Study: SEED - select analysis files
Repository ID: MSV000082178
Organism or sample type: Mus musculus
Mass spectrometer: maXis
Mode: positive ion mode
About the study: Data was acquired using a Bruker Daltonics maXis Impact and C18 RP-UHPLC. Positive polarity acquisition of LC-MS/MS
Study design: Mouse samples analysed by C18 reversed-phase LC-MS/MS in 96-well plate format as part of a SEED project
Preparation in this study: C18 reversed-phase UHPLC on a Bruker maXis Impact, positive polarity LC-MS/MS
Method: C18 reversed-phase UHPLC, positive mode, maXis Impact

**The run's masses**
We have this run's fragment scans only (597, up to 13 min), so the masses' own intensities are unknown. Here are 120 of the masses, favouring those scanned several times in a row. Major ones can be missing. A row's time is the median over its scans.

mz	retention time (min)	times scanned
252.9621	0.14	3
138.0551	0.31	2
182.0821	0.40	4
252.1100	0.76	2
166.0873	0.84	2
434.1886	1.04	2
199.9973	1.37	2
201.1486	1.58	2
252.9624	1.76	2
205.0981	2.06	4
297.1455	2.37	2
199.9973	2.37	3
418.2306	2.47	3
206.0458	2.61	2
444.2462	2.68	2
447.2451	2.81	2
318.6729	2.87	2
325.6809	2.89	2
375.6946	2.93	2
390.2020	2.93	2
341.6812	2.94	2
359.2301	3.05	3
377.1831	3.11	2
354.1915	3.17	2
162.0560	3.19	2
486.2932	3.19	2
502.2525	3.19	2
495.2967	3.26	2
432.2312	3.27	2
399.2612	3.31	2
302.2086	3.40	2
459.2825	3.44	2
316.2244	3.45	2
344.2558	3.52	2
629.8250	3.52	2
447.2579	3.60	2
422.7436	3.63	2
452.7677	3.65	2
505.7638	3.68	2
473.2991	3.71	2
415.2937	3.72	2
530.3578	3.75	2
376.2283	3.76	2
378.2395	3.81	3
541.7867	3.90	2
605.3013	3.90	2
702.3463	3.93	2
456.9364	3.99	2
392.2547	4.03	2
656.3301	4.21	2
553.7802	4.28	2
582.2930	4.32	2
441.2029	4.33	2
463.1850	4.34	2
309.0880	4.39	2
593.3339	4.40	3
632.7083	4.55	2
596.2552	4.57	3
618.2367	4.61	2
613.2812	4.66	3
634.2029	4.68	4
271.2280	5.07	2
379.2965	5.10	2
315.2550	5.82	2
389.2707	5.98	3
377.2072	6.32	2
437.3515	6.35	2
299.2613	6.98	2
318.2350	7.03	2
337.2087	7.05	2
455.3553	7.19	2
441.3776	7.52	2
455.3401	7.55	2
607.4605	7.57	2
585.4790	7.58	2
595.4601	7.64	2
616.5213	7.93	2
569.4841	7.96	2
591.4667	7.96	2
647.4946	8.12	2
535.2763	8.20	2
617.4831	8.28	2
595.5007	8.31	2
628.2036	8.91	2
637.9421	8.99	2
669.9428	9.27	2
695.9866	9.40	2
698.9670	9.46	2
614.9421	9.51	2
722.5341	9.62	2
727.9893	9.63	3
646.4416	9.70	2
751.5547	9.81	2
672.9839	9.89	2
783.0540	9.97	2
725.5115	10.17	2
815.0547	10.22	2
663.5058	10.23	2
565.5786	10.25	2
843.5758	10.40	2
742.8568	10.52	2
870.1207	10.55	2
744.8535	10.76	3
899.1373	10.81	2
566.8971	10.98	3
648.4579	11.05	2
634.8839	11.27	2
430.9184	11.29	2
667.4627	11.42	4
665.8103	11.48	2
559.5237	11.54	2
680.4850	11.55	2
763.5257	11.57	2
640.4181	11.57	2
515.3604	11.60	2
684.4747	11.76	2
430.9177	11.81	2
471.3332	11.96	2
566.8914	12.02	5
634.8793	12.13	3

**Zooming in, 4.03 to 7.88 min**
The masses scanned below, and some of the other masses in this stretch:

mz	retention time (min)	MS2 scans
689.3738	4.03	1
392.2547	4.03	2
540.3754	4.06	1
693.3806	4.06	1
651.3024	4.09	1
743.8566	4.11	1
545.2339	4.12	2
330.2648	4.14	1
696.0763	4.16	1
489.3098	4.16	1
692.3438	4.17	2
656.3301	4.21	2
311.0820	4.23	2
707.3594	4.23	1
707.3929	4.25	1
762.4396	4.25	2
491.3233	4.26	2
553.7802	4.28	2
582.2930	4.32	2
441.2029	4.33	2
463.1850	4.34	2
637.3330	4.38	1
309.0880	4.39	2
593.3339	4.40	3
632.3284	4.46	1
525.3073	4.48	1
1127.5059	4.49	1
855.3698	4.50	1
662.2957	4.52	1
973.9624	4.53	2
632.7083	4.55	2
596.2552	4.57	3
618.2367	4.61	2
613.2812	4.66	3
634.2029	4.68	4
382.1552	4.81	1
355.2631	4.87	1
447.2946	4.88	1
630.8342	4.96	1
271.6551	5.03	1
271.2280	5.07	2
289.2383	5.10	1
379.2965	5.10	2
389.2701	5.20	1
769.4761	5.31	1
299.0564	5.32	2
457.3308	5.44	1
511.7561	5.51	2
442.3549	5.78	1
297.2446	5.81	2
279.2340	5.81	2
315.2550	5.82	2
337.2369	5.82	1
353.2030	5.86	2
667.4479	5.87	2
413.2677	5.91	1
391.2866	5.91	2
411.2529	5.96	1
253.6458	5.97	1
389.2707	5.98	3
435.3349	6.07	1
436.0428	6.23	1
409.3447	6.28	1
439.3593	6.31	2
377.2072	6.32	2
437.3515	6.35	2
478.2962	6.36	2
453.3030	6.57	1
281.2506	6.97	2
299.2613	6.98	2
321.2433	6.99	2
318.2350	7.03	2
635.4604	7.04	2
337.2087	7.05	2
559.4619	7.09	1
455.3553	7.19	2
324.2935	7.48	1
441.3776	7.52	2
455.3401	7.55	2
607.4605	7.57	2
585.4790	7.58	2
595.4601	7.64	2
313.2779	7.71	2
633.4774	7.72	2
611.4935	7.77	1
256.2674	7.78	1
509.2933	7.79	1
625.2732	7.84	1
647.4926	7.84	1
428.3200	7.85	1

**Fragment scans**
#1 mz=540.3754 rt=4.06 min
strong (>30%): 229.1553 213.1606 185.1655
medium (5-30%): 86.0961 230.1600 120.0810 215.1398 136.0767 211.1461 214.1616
C27H50N5O6+; most likely C27H49N5O6 as [M+H]+. No structure assigned. Confidence 0.92.
Peak assignments:
- 229.1553: C11H21N2O3+
- 215.1398: C10H19N2O3+
- 213.1606: C11H21N2O2+
- 211.1461: C11H19N2O2+
- 185.1655: C10H21N2O+
- 136.0767: C8H10NO+
- 120.0810: C8H10N+
- 86.0961: C5H12N+

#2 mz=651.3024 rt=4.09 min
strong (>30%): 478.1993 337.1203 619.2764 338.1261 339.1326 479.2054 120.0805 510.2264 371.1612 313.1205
C34H43N4O9+; most likely C34H42N4O9 as [M+H]+. No structure assigned. Confidence 0.87. Likely class: Tetrapyrroles and derivatives.
Peak assignments:
- 510.2264: C27H32N3O7+ (C7H11NO2 lost)
- 478.1993: C26H28N3O6+ (C8H15NO3 lost)
- 371.1612: C20H23N2O5+
- 339.1326: C14H19N4O6+
- 338.1261: C16H20NO7+
- 337.1203: C19H17N2O4+
- 313.1205: C17H17N2O4+
- 120.0805: C8H10N+
Chance of each structure for C34H42N4O9 [M+H]+:
- COC(=O)C1C(=O)c2c([nH]c(CC3NC(=O)C(C)=C3CCO)c2C)C1c1[nH]c(CC2NC(=O)C(CCO)=C2C)c(C)c1CCC(=O)O (in silico), p=0.17
- something else, p=0.83

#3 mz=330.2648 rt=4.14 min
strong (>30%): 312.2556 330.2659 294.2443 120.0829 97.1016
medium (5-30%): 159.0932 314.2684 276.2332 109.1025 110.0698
The ion is C18H36NO4+. Confidence 0.98.
Peak assignments:
- 330.2659: precursor
- 312.2556: C18H34NO3+ (H2O lost)
- 294.2443: C18H32NO2+ (2 H2O lost)
- 276.2332: C18H30NO+ (3 H2O lost)
- 109.1025: C8H13+
- 97.1016: C7H13+

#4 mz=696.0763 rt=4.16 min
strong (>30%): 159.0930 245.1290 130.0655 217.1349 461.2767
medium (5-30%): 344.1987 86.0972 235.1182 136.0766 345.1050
Low-mass fragments fit 159.0930 C10H11N2+, 136.0766 C8H10NO+, 130.0655 C9H8N+, 86.0972 C5H12N+. Commonly read as 159.0930 (tryptophan immonium), 136.0766 (tyrosine immonium), 130.0655 (indole methylene), though other structures fit.

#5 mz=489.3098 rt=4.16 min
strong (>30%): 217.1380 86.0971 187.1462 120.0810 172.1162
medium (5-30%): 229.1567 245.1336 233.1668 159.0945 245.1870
C26H41N4O5+; most likely C26H40N4O5 as [M+H]+. No structure assigned. Confidence 0.81.
Peak assignments:
- 245.1870: C12H25N2O3+
- 245.1336: C19H17+
- 233.1668: C14H21N2O+
- 229.1567: C11H21N2O3+
- 187.1462: C9H19N2O2+
- 120.0810: C8H10N+
- 86.0971: C5H12N+

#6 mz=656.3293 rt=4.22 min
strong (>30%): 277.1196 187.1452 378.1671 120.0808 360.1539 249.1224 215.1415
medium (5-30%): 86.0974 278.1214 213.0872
C33H46N5O9+; most likely C33H45N5O9 as [M+H]+. No structure assigned. Confidence 0.98. Likely class: Carboxylic acids and derivatives.
Peak assignments:
- 378.1671: C18H24N3O6+
- 360.1539: C13H22N5O7+
- 277.1196: C14H17N2O4+
- 213.0872: C7H11N5O3+•
- 187.1452: C9H19N2O2+
- 120.0808: C8H10N+
- 86.0974: C5H12N+
Chance of each structure for C33H45N5O9 [M+H]+:
- CCC(C)C(NC(=O)C(NC(=O)C(CCC(=O)O)NC(=O)C(N)Cc1ccccc1)C(C)O)C(=O)NC(Cc1ccccc1)C(=O)O (in silico), p=0.12
- CC(C)CC(NC(=O)C(NC(=O)C(CCC(=O)O)NC(=O)C(N)Cc1ccccc1)C(C)O)C(=O)NC(Cc1ccccc1)C(=O)O (in silico), p=0.07
- something else, p=0.81

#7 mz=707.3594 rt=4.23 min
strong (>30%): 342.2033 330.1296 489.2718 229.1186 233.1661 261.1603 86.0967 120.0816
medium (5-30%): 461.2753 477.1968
Low-mass fragments fit 120.0816 C8H10N+, 86.0967 C5H12N+. Commonly read as 120.0816 (phenylalanine immonium), 86.0967 (leucine or isoleucine immonium), though other structures fit.

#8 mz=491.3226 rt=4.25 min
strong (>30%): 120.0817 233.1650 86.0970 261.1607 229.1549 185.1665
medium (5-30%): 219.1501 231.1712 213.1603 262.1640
C26H43N4O5+; most likely C26H42N4O5 as [M+H]+. No structure assigned. Confidence 0.93. Likely class: Polypeptides.
Peak assignments:
- 261.1607: C15H21N2O2+
- 231.1712: C11H23N2O3+
- 219.1501: C13H19N2O+
- 213.1603: C11H21N2O2+
- 185.1665: C10H21N2O+
- 120.0817: C8H10N+
- 86.0970: C5H12N+

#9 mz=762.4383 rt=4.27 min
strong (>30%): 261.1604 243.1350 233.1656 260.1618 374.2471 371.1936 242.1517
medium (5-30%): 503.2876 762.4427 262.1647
Unknown.

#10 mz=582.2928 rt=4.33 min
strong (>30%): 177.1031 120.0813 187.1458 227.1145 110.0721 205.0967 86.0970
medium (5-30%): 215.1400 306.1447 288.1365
Low-mass fragments fit 120.0813 C8H10N+, 110.0721 C5H8N3+, 86.0970 C5H12N+. Commonly read as 120.0813 (phenylalanine immonium), 110.0721 (histidine immonium), 86.0970 (leucine or isoleucine immonium), though other structures fit.

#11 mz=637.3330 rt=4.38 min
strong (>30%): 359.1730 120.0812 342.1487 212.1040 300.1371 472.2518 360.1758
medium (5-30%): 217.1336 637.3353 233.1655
Low-mass fragments fit 120.0812 C8H10N+. Commonly read as 120.0812 (phenylalanine immonium), though other structures fit.

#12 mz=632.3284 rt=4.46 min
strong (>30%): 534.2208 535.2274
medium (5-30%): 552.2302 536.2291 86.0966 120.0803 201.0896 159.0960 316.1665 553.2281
Low-mass fragments fit 86.0966 C5H12N+. Commonly read as 86.0966 (leucine or isoleucine immonium), though other structures fit.

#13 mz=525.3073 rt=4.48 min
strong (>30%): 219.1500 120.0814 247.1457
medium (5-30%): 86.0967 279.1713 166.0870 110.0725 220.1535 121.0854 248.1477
C29H41N4O5+; most likely C29H40N4O5 as [M+H]+. No structure assigned. Confidence 0.98.
Peak assignments:
- 279.1713: C15H23N2O3+
- 247.1457: C14H19N2O2+
- 219.1500: C13H19N2O+
- 166.0870: C9H12NO2+
- 120.0814: C8H10N+
- 110.0725: C5H8N3+
- 86.0967: C5H12N+
Chance of each structure for C29H40N4O5 [M+H]+:
- CC(C)CC(NC(=O)C(NC(=O)C(N)Cc1ccccc1)C(C)C)C(=O)NC(Cc1ccccc1)C(=O)O (in silico), p=0.18
- CCC(C)C(NC(=O)C(NC(=O)C(N)Cc1ccccc1)C(C)C)C(=O)NC(Cc1ccccc1)C(=O)O (in silico), p=0.05
- something else, p=0.77

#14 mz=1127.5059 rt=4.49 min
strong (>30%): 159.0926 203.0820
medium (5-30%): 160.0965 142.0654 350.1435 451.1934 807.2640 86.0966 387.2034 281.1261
Low-mass fragments fit 159.0926 C10H11N2+, 142.0654 C10H8N+, 86.0966 C5H12N+. Commonly read as 159.0926 (tryptophan immonium), though other structures fit.

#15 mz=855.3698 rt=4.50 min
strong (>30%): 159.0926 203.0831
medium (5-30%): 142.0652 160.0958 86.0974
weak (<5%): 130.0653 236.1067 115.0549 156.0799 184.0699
Low-mass fragments fit 159.0926 C10H11N2+, 142.0652 C10H8N+, 86.0974 C5H12N+. Commonly read as 159.0926 (tryptophan immonium), though other structures fit.

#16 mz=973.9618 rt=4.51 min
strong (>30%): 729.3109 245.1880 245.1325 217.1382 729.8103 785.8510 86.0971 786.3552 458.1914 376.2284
Low-mass fragments fit 86.0971 C5H12N+. Commonly read as 86.0971 (leucine or isoleucine immonium), though other structures fit.

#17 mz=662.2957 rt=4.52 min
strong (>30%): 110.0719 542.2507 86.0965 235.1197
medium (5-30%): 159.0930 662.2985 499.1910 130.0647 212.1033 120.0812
Low-mass fragments fit 159.0930 C10H11N2+, 120.0812 C8H10N+, 110.0719 C5H8N3+, 86.0965 C5H12N+. Commonly read as 159.0930 (tryptophan immonium), 110.0719 (histidine immonium), 86.0965 (leucine or isoleucine immonium), though other structures fit.

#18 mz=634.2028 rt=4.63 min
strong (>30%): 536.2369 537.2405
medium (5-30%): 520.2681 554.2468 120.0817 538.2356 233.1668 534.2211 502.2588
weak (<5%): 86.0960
Losses from the precursor: SO3 to 554.2468. Low-mass fragments fit 120.0817 C8H10N+.

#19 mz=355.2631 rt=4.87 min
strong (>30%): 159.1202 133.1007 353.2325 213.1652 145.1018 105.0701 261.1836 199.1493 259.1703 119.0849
Ion formula probably C22H36NaO2+.

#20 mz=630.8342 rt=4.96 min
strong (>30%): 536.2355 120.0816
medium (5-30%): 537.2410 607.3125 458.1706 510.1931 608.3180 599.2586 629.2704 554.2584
Low-mass fragments fit 120.0816 C8H10N+. Commonly read as 120.0816 (phenylalanine immonium), though other structures fit.

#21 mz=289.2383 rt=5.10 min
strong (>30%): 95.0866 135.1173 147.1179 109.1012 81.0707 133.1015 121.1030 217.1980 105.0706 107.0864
C16H33O4+; most likely C16H32O4 as [M+H]+. No structure assigned. Confidence 0.99.
Peak assignments:
- 147.1179: C11H15+
- 135.1173: C10H15+
- 133.1015: C10H13+
- 109.1012: C8H13+
- 107.0864: C8H11+
- 105.0706: C8H9+
- 95.0866: C7H11+
- 81.0707: C6H9+
Chance of each structure for C16H32O4 [M+H]+:
- 9,16-dihydroxy-palmitic acid, O=C(O)CCCCCCCC(O)CCCCCCCO, p=0.06
- 10,16-dihydroxyhexadecanoic acid, O=C(O)CCCCCCCCC(O)CCCCCCO, p=0.05
- 8,16-dihydroxyhexadecanoic acid, O=C(O)CCCCCCC(O)CCCCCCCCO, p=0.04
- something else, p=0.85

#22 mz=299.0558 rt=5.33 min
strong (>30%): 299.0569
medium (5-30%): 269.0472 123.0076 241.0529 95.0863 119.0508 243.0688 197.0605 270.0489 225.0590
The ion is C16H11O6+. A better scan would help confirm this.

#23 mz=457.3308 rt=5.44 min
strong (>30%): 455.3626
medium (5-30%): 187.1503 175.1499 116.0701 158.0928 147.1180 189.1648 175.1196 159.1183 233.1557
Ion formula probably C29H45O4+.

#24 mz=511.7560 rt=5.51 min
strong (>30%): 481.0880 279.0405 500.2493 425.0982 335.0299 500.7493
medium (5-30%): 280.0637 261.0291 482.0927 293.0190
No annotation.

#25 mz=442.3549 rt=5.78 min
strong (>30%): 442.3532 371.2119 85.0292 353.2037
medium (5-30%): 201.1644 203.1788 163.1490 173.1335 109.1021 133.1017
[M+H]+ of CAR 18:1;O, C25H47NO5 (rule-based lipid annotation). The places of the oxygens and of any double bond are not determined.
Peak assignments:
- 442.3532: precursor
- 201.1644: C15H21+
- 173.1335: C13H17+
- 163.1490: C12H19+
- 133.1017: C10H13+
- 109.1021: C8H13+
- 85.0292: C4H5O2+

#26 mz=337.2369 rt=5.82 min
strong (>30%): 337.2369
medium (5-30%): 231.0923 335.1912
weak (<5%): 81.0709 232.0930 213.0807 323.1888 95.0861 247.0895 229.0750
Ion formula probably C18H34NaO4+.

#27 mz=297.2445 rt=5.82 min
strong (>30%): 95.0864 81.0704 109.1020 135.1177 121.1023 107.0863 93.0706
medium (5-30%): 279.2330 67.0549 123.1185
The ion is C18H33O3+. Confidence 1.00.
Peak assignments:
- 279.2330: C18H31O2+ (H2O lost)
- 135.1177: C10H15+ (C8H18O3 lost)
- 123.1185: C9H15+ (C9H18O3 lost)
- 121.1023: C9H13+ (C9H20O3 lost)
- 109.1020: C8H13+ (C10H20O3 lost)
- 107.0863: C8H11+ (C10H22O3 lost)
- 95.0864: C7H11+
- 93.0706: C7H9+
- 81.0704: C6H9+
- 67.0549: C5H7+

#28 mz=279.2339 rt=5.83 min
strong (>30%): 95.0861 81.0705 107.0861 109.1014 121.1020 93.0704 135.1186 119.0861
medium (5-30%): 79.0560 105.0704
The ion is C18H31O2+. Confidence 1.00.
Peak assignments:
- 135.1186: C10H15+ (C8H16O2 lost)
- 121.1020: C9H13+ (C9H18O2 lost)
- 119.0861: C9H11+ (C9H20O2 lost)
- 109.1014: C8H13+ (C10H18O2 lost)
- 107.0861: C8H11+ (C10H20O2 lost)
- 105.0704: C8H9+ (C10H22O2 lost)
- 95.0861: C7H11+ (C11H20O2 lost)
- 93.0704: C7H9+ (C11H22O2 lost)
- 81.0705: C6H9+ (C12H22O2 lost)

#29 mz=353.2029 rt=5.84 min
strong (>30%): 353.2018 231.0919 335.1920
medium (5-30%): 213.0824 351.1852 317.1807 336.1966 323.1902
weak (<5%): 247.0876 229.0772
Losses from the precursor: H2O to 335.1920, 2 H2O to 317.1807.

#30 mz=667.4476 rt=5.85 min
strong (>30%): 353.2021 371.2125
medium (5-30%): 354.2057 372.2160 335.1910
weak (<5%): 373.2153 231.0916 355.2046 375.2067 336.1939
Candidate ion formulas, none certain: C36H64N2O7P+, score 0.29.

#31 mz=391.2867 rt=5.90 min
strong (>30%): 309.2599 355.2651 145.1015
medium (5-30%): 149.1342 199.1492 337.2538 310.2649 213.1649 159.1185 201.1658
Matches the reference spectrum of 12-Ketolithocholic acid. Formula C24H38O4, ion [M+H]+, structure CC(CCC(=O)O)C1CCC2C3CCC4CC(O)CCC4(C)C3CC(=O)C12C. Stereochemistry is not determined. Class: Steroids and steroid derivatives.
Peak assignments:
- 355.2651: C24H35O2+ (2 H2O lost)
- 337.2538: C24H33O+ (3 H2O lost)
- 309.2599: C23H33+
- 213.1649: C16H21+ (C8H18O4 lost)
- 201.1658: C15H21+ (C9H18O4 lost)
- 199.1492: C15H19+ (C9H20O4 lost)
- 159.1185: C12H15+
- 149.1342: C11H17+
- 145.1015: C11H13+

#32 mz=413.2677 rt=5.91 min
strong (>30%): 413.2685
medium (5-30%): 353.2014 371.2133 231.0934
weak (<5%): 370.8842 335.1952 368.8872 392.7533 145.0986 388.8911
Comes out with scan 31, and together they fit one molecule, C24H38O4, as [M+H]+ there and [M+Na]+ here. So this ion is probably C24H38NaO4+.

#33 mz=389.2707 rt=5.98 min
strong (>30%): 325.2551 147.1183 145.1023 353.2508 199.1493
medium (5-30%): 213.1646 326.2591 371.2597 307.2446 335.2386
The ion is C24H37O4+. Confidence 1.00. Likely class: Steroids and steroid derivatives.
Peak assignments:
- 371.2597: C24H35O3+ (H2O lost)
- 353.2508: C24H33O2+ (2 H2O lost)
- 335.2386: C24H31O+ (3 H2O lost)
- 325.2551: C23H33O+ (CH2O2 + H2O lost)
- 307.2446: C23H31+
- 213.1646: C16H21+ (C8H16O4 lost)
- 199.1493: C15H19+ (C9H18O4 lost)
- 147.1183: C11H15+
- 145.1023: C11H13+

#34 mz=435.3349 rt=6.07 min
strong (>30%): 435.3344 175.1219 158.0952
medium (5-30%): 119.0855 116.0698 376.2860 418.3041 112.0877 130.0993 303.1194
C24H43N4O3+; most likely C24H42N4O3 as [M+H]+. No structure assigned. Confidence 0.95.
Peak assignments:
- 435.3344: precursor
- 376.2860: C23H38NO3+ (CH5N3 lost)
- 119.0855: C9H11+
- 112.0877: C5H10N3+

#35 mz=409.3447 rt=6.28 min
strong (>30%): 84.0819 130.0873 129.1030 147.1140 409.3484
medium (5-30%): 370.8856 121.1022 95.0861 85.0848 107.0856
C24H44N2O3, [M+H]+: FA 18:2 amide of lysine or an isomer (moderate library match). Double-bond position and branching are not determined. Belongs to N-acyl amide.
Peak assignments:
- 409.3484: precursor
- 147.1140: C6H15N2O2+
- 130.0873: C6H12NO2+
- 129.1030: C6H13N2O+
- 121.1022: C9H13+
- 107.0856: C8H11+
- 95.0861: C7H11+
- 84.0819: C5H10N+

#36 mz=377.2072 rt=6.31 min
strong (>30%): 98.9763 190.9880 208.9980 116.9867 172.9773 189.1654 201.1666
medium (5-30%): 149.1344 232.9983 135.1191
Unknown.

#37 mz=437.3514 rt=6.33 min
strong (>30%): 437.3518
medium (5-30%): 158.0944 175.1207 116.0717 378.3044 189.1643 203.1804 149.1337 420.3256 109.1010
Probably FA 18:2 amide of arginine, C24H44N4O3, as [M+H]+. Confidence 0.77.
Peak assignments:
- 437.3518: precursor
- 420.3256: C24H42N3O3+ (NH3 lost)
- 203.1804: C15H23+
- 189.1643: C14H21+
- 175.1207: C6H15N4O2+
- 149.1337: C11H17+
- 116.0717: C5H10NO2+
- 109.1010: C8H13+

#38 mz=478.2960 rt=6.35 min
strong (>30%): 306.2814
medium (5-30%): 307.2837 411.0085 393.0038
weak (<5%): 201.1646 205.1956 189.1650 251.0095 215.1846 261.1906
[M+H]+ of C23H44NO7P; a weak lead is GP-NAE 18:2, CCCCCC=CCC=CCCCCCCCC(=O)NCCOP(=O)(O)OCC(O)CO or something close to it. Confidence 0.50. Likely class: Glycerophospholipids.
Peak assignments:
- 306.2814: C20H36NO+ (C3H9O6P lost)
- 205.1956: C15H25+
- 201.1646: C15H21+
- 189.1650: C14H21+
Chance of each structure for C23H44NO7P [M+H]+:
- GP-NAE 18:2, CCCCCC=CCC=CCCCCCCCC(=O)NCCOP(=O)(O)OCC(O)CO, p=0.40
- CCCCCC=CCC=CCCCCCCCC(=O)C(CN)OP(=O)(O)OCC(O)CO, p=0.08
- something else, p=0.52

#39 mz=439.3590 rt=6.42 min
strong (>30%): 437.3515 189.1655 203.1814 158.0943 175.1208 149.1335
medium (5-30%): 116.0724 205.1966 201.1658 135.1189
The ion is C30H47O2+. Confidence 0.98.
Peak assignments:
- 205.1966: C15H25+
- 203.1814: C15H23+
- 201.1658: C15H21+
- 189.1655: C14H21+
- 149.1335: C11H17+

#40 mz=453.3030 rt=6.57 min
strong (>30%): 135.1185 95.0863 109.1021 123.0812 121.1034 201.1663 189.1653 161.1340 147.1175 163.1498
Ion formula probably C29H41O4+. Confidence 0.69.
Peak assignments:
- 189.1653: C14H21+
- 163.1498: C12H19+
- 161.1340: C12H17+
- 147.1175: C11H15+
- 135.1185: C10H15+
- 123.0812: C8H11O+
- 109.1021: C8H13+
- 95.0863: C7H11+

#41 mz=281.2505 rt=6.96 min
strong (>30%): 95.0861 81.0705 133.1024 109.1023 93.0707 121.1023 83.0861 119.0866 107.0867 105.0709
Tentatively the lipid FA 18:1;O (C18H34O3, [M+H-H2O]+). Confidence 0.56.
Peak assignments:
- 133.1024: C10H13+
- 121.1023: C9H13+ (C9H20O2 lost)
- 119.0866: C9H11+
- 109.1023: C8H13+ (C10H20O2 lost)
- 107.0867: C8H11+ (C10H22O2 lost)
- 105.0709: C8H9+
- 95.0861: C7H11+ (C11H22O2 lost)
- 93.0707: C7H9+ (C11H24O2 lost)
- 83.0861: C6H11+ (C12H22O2 lost)
- 81.0705: C6H9+

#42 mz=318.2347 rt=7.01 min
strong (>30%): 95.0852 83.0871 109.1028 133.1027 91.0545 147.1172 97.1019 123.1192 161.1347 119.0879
Low-mass fragments fit 97.1019 C7H13+, 91.0545 C7H7+. Commonly read as 91.0545 (benzyl or tropylium), though other structures fit.

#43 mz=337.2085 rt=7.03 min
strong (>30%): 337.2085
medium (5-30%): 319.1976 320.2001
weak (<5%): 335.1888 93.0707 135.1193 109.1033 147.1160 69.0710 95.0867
Losses from the precursor: H2O to 319.1976. Low-mass fragments fit 95.0867 C7H11+, 93.0707 C7H9+, 69.0710 C5H9+.

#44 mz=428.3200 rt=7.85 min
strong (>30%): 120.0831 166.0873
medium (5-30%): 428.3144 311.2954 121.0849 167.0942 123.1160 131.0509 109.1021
Lipid FA 18:2 amide of phenylalanine (C27H41NO3, [M+H]+), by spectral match. The chain is known only by its carbons and double bonds.
Peak assignments:
- 428.3144: precursor
- 166.0873: C9H12NO2+
- 109.1021: C8H13+

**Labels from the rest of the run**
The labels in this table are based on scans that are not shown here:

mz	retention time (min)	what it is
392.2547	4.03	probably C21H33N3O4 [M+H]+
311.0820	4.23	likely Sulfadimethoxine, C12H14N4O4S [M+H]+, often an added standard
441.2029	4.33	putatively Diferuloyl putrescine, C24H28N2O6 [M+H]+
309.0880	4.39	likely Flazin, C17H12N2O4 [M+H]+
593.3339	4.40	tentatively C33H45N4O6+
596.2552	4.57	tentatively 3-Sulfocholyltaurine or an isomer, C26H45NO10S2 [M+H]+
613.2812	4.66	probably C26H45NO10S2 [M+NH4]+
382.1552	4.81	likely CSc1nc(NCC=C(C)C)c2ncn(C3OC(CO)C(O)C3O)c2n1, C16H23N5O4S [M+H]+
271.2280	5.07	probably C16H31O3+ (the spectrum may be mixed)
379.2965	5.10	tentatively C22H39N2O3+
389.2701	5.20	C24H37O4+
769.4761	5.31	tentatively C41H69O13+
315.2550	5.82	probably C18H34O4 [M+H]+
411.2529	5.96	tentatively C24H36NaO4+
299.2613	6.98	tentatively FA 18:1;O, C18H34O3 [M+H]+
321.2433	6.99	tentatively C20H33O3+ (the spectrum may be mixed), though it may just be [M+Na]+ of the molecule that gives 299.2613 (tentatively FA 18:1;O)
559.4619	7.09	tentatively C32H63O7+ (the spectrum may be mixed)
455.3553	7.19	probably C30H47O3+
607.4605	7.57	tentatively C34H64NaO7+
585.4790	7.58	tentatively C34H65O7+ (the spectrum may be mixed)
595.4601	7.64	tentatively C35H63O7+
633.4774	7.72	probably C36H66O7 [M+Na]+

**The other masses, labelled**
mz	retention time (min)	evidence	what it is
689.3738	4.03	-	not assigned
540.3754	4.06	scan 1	probably C27H49N5O6 [M+H]+
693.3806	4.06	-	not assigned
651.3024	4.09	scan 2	probably C34H42N4O9 [M+H]+
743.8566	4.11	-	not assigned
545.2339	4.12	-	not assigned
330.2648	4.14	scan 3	C18H36NO4+
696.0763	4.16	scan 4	not assigned
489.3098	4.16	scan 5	probably C26H40N4O5 [M+H]+
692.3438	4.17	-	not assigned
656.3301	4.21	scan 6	probably C33H45N5O9 [M+H]+
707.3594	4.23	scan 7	not assigned
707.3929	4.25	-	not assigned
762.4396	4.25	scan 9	not assigned
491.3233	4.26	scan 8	probably C26H42N4O5 [M+H]+
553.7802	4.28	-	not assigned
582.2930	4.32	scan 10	not assigned
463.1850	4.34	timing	probably [M+Na]+ of the molecule that gives 441.2029 (putatively Diferuloyl putrescine)
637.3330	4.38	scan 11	not assigned
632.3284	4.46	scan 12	not assigned
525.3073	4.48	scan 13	probably C29H40N4O5 [M+H]+
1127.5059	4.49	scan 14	not assigned
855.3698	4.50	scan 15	not assigned
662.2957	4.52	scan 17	not assigned
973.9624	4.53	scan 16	not assigned
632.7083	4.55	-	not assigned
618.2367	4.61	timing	probably [M+Na]+ of the molecule that gives 596.2552 (tentatively 3-Sulfocholyltaurine or an isomer)
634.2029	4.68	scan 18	not assigned
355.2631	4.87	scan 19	tentatively C22H36NaO2+
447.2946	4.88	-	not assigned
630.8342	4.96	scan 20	not assigned
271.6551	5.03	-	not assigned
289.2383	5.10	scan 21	probably C16H32O4 [M+H]+
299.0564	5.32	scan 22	probably C16H11O6+
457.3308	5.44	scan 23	tentatively C29H45O4+
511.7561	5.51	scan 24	not assigned
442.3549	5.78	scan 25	CAR 18:1;O, C25H47NO5 [M+H]+
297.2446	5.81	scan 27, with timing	probably [M+H-H2O]+ of the molecule that gives 315.2550 (C18H34O4)
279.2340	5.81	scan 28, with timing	probably [M+H-2H2O]+ of the molecule that gives 315.2550 (C18H34O4)
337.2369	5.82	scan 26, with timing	probably [M+Na]+ of the molecule that gives 315.2550 (C18H34O4)
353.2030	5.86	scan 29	not assigned
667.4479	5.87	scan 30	not assigned
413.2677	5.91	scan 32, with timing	probably [M+Na]+ of the molecule that gives 391.2866 (putatively 12-Ketolithocholic acid)
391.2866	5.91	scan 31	putatively 12-Ketolithocholic acid, C24H38O4 [M+H]+
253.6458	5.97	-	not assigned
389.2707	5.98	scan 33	C24H37O4+
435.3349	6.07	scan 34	probably C24H42N4O3 [M+H]+
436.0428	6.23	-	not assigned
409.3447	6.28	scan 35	tentatively FA 18:2 amide of lysine or an isomer, C24H44N2O3 [M+H]+
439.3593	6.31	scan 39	C30H47O2+
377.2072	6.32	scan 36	not assigned
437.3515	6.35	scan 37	likely FA 18:2 amide of arginine, C24H44N4O3 [M+H]+
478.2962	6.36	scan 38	tentatively GP-NAE 18:2 or an isomer, C23H44NO7P [M+H]+
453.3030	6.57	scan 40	tentatively C29H41O4+
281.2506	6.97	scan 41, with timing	probably [M+H-H2O]+ of the molecule that gives 299.2613 (tentatively FA 18:1;O)
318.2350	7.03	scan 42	not assigned
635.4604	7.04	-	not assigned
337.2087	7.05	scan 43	not assigned
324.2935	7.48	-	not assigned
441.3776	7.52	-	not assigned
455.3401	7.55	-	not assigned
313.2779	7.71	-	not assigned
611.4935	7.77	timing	probably [M+H]+ of the molecule that gives 633.4774 (C36H66O7)
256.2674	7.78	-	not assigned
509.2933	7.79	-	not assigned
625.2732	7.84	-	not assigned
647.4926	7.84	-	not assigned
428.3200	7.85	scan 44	putatively FA 18:2 amide of phenylalanine, C27H41NO3 [M+H]+

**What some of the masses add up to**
- At 4.33 min, 2 masses probably come from one molecule, putatively Diferuloyl putrescine (C24H28N2O6): 441.2029 [M+H]+ and 463.1850 [M+Na]+.
- At 4.57 min, 2 masses probably come from one molecule, tentatively 3-Sulfocholyltaurine or an isomer (C26H45NO10S2): 596.2552 [M+H]+ and 618.2367 [M+Na]+.
- At 5.82 min, 4 masses probably come from one molecule, C18H34O4: 315.2550 [M+H]+, 337.2369 [M+Na]+, 297.2446 [M+H-H2O]+ and 279.2340 [M+H-2H2O]+.
- At 5.91 min, 2 masses probably come from one molecule, putatively 12-Ketolithocholic acid (C24H38O4): 391.2866 [M+H]+ and 413.2677 [M+Na]+.
- At 6.98 min, 2 masses probably come from one molecule, tentatively FA 18:1;O (C18H34O3): 299.2613 [M+H]+ and 281.2506 [M+H-H2O]+.
- At 7.72 min, 2 masses probably come from one molecule, C36H66O7: 633.4774 [M+Na]+ and 611.4935 [M+H]+.